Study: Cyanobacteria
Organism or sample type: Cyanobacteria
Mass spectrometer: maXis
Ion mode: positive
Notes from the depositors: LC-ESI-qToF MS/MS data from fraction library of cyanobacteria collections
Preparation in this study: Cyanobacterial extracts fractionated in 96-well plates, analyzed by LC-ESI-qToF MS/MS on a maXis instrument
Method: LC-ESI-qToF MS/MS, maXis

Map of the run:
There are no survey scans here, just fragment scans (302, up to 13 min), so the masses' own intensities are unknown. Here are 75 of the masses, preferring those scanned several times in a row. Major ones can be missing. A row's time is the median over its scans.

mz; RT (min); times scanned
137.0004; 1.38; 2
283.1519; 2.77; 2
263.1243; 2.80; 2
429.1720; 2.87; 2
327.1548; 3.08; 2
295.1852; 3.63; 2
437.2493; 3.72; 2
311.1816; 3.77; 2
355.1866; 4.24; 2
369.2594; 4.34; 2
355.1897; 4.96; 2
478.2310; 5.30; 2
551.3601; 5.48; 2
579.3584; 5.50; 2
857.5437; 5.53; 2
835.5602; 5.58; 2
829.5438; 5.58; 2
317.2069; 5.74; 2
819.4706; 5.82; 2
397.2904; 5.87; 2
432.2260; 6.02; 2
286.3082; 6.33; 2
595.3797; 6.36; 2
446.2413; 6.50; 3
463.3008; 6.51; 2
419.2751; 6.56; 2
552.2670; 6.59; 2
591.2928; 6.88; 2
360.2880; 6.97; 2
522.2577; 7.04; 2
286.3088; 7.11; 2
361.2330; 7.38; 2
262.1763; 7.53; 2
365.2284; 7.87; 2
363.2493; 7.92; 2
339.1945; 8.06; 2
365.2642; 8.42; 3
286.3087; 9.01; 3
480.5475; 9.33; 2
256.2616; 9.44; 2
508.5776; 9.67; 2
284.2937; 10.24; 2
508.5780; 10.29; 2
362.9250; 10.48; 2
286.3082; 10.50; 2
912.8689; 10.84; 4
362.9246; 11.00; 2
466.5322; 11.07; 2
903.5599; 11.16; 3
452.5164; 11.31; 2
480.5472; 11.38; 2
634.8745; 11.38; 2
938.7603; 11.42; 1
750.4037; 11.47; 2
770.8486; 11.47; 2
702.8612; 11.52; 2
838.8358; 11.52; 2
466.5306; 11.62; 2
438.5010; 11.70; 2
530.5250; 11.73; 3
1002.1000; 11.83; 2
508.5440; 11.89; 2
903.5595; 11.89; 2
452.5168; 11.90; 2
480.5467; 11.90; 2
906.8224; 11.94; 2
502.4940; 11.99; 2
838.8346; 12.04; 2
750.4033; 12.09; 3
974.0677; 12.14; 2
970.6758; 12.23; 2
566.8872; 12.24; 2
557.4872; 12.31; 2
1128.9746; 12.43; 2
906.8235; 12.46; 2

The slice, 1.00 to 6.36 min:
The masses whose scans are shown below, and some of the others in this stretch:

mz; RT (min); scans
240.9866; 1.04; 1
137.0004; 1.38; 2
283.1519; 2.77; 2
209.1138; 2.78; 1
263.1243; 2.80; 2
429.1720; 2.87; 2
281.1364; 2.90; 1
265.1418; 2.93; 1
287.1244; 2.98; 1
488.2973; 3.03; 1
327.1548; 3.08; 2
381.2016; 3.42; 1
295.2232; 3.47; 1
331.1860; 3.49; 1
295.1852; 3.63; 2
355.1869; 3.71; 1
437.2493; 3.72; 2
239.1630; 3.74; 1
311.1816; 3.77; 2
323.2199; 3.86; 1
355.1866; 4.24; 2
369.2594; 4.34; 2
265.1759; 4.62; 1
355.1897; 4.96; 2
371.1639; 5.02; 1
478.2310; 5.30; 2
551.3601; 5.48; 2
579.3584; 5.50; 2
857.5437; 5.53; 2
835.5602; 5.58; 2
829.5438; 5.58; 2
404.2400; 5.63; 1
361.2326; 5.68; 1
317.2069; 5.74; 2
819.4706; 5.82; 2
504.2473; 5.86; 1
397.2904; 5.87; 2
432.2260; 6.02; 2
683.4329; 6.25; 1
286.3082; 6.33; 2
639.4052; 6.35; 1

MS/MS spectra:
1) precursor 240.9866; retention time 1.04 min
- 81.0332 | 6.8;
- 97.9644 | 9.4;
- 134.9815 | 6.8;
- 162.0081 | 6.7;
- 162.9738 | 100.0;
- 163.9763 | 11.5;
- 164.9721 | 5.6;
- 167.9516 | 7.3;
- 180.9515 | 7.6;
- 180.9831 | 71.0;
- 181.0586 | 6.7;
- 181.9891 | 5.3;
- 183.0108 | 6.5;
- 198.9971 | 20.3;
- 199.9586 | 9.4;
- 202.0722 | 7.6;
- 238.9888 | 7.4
Reads as inorganic or metal-containing ion. Confidence 0.80.

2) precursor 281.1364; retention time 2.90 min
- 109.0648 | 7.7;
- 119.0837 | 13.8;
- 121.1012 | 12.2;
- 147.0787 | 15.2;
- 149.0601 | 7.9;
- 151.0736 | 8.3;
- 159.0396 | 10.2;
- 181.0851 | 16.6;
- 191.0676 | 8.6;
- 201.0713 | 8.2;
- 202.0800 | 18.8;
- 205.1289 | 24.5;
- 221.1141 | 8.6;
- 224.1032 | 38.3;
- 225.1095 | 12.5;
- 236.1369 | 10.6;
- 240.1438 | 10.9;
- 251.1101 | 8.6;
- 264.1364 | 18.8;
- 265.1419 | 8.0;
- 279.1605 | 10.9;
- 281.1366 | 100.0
Tentative composition C15H21O5+. A better scan would help confirm this.

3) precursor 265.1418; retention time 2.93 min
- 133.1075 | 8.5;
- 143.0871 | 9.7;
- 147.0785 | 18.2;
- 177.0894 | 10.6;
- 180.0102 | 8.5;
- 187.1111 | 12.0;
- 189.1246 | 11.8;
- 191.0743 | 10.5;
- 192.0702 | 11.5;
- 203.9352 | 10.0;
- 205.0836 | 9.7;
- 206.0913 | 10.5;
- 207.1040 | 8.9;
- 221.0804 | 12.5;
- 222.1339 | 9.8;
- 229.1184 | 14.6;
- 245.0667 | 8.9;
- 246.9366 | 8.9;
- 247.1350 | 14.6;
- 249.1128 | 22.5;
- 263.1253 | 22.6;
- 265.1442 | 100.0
Tentative composition C15H21O4+.

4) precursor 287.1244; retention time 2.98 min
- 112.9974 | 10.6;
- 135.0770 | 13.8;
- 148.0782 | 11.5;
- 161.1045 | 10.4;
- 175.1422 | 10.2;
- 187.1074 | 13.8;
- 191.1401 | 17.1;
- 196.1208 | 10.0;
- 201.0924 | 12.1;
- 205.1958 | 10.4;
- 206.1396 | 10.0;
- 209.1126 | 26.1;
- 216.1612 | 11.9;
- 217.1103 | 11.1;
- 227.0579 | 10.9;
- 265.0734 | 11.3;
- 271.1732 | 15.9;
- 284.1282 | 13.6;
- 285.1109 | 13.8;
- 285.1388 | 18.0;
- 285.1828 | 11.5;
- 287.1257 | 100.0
Tentative composition C15H20NaO4+. This ion alone may not settle the call. Some main peaks are unassigned, so the spectrum may be mixed.

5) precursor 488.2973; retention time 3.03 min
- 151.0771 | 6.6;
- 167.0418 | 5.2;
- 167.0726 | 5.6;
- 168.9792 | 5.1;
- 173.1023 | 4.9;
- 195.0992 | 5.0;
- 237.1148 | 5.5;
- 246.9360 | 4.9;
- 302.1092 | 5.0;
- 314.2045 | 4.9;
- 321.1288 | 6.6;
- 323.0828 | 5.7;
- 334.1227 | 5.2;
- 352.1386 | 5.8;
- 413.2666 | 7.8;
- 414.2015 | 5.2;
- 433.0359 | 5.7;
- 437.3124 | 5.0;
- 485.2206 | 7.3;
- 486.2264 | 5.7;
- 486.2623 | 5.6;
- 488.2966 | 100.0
[M+Na]+ of C26H43NO6; a weak lead is glycocholic acid, CC(CCC(=O)NCC(=O)O)C1CCC2C3C(O)CC4CC(O)CCC4(C)C3CC(O)C12C or something close to it. A better scan would help confirm this. Confidence 0.53.
Peak assignments:
488.2966: C26H43NNaO6+ precursor
413.2666: C24H38NaO4+
334.1227: C15H21NNaO6+
321.1288: C15H22NaO6+
151.0771: C9H11O2+

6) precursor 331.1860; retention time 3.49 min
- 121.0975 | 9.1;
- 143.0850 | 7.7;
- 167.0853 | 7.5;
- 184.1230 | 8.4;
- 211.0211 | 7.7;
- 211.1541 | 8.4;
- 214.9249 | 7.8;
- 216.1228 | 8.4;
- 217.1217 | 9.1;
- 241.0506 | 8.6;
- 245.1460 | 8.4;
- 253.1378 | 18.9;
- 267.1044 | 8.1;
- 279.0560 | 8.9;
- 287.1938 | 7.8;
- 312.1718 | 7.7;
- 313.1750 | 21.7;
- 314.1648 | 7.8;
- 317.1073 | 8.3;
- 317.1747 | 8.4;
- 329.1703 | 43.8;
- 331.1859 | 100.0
Tentative composition C18H28NaO4+. A better scan would help confirm this.

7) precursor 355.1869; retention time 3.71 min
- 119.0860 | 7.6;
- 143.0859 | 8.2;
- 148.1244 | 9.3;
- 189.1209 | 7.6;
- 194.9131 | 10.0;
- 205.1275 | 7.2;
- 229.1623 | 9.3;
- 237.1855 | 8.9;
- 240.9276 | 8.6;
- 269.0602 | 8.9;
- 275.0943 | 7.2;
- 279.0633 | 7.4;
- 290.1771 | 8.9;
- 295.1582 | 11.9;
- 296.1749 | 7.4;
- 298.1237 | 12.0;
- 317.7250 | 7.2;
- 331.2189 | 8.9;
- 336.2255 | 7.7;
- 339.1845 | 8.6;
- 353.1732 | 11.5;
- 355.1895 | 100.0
Tentative composition C20H28NaO4+. A better scan would help confirm this.

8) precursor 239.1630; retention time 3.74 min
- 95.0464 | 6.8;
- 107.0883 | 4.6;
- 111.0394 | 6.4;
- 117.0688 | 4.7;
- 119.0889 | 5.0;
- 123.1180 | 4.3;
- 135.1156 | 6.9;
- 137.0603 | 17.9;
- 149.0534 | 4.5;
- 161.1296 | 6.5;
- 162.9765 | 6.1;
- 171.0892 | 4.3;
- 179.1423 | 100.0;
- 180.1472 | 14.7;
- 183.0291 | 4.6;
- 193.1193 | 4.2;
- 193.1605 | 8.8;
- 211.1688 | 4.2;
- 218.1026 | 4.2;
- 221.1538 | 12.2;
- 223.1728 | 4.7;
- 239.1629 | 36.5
Tentative composition C14H23O3+. Confidence 0.63.
Peak assignments:
239.1629: C14H23O3+ precursor
221.1538: C14H21O2+
211.1688: C13H23O2+
193.1605: C13H21O+
179.1423: C12H19O+
137.0603: C8H9O2+
135.1156: C10H15+
123.1180: C9H15+
117.0688: C9H9+

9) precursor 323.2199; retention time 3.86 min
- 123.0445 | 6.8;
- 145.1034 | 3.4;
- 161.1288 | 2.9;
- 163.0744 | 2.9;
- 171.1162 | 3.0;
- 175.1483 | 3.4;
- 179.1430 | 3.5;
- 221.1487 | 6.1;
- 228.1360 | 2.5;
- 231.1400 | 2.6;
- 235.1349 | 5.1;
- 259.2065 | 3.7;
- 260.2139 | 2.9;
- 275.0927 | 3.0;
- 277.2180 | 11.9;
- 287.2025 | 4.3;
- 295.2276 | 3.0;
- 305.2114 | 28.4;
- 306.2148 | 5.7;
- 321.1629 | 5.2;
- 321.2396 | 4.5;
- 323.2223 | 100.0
Tentative composition C19H31O4+. Confidence 0.81.
Peak assignments:
323.2223: C19H31O4+ precursor
305.2114: C19H29O3+
295.2276: C18H31O3+
287.2025: C19H27O2+
277.2180: C18H29O2+
259.2065: C18H27O+
235.1349: C14H19O3+
179.1430: C12H19O+
175.1483: C13H19+
171.1162: C13H15+
163.0744: C10H11O2+
123.0445: C7H7O2+

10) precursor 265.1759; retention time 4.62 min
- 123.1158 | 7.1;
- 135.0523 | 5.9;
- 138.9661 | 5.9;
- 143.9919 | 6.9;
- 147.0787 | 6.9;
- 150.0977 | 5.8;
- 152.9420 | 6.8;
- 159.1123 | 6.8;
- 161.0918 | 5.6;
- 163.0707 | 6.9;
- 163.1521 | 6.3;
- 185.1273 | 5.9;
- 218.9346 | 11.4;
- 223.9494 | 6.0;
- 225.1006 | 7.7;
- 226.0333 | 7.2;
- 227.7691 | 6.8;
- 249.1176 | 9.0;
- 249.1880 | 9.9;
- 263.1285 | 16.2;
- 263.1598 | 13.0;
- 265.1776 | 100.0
Tentative composition C14H26NaO3+. This ion alone may not settle the call.

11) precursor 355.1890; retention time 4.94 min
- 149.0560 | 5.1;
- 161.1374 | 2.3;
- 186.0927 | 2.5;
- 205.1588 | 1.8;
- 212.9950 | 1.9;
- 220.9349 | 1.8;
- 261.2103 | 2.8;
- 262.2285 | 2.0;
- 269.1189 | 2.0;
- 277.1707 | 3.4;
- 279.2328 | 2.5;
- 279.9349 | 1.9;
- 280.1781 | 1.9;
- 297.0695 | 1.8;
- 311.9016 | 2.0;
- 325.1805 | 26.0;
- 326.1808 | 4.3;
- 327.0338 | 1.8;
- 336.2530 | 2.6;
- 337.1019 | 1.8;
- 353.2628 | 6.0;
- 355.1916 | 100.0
Tentative composition C20H28NaO4+. Confidence 0.50.
Peak assignments:
355.1916: C20H28NaO4+ precursor
325.1805: C19H26NaO3+
205.1588: C14H21O+
149.0560: C7H10NaO2+

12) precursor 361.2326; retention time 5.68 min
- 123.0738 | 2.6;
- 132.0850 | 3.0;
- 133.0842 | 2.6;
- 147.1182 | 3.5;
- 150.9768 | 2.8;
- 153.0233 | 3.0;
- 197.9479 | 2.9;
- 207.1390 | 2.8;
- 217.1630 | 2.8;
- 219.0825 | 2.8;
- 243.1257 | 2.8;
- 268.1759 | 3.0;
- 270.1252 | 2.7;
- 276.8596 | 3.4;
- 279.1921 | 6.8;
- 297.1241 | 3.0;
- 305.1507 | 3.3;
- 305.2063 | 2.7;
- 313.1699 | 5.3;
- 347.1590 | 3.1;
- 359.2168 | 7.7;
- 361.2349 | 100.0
Tentative composition C20H34NaO4+. This ion alone may not settle the call.

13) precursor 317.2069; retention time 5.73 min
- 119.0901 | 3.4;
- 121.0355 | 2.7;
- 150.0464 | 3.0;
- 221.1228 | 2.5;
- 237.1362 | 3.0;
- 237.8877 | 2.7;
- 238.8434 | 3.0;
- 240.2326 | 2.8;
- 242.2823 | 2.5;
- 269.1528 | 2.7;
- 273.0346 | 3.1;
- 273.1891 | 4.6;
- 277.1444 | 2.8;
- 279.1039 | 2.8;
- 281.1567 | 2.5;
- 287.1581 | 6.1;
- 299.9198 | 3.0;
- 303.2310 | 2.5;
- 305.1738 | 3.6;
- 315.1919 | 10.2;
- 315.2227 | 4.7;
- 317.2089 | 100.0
Tentative composition C18H30NaO3+. This ion alone may not settle the call.

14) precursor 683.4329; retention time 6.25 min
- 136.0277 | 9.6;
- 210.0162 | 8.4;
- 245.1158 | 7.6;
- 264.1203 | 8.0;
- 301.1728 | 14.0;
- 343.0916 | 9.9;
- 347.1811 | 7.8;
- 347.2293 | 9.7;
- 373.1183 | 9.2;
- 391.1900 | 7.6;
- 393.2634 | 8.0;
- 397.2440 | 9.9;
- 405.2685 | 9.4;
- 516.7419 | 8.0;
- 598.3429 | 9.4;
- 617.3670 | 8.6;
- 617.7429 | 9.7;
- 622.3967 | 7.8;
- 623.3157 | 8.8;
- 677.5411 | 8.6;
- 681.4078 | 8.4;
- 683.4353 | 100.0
Tentative composition C35H64NaO11+. This ion alone may not settle the call.

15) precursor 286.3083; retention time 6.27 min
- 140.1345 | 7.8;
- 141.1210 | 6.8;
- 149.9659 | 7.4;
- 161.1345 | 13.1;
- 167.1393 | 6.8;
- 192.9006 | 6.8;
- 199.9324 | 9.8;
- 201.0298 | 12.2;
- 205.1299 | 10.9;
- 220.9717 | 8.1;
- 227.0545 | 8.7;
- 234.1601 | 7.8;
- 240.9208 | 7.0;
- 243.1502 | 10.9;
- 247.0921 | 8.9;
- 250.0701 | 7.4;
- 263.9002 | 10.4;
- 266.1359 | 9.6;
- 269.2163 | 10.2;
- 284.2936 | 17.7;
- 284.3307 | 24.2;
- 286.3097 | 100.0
Tentative composition C18H40NO+. A better scan would help confirm this.

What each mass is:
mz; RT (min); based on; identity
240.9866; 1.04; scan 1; probably an inorganic or metal-containing ion
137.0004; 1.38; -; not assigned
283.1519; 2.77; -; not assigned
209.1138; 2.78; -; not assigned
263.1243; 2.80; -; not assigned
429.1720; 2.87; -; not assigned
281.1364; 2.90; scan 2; tentatively C15H21O5+
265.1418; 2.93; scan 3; tentatively C15H21O4+
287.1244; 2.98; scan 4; tentatively C15H20NaO4+ (the spectrum may be mixed)
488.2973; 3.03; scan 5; tentatively glycocholic acid or an isomer, C26H43NO6 [M+Na]+
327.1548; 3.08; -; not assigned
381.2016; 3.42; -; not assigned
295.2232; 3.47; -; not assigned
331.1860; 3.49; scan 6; tentatively C18H28NaO4+
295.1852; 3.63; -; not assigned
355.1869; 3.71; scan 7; tentatively C20H28NaO4+
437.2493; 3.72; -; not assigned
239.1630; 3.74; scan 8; tentatively C14H23O3+
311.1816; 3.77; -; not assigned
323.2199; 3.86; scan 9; tentatively C19H31O4+
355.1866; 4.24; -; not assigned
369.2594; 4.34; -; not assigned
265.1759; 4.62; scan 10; tentatively C14H26NaO3+
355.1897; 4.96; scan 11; tentatively C20H28NaO4+
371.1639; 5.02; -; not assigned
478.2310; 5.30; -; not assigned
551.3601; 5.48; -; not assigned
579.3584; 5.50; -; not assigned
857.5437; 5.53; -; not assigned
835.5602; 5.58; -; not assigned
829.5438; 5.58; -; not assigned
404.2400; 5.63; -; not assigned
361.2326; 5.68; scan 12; tentatively C20H34NaO4+
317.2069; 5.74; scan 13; tentatively C18H30NaO3+
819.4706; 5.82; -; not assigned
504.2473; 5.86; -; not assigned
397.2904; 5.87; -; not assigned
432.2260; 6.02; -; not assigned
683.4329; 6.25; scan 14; tentatively C35H64NaO11+
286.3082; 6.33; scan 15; tentatively C18H40NO+
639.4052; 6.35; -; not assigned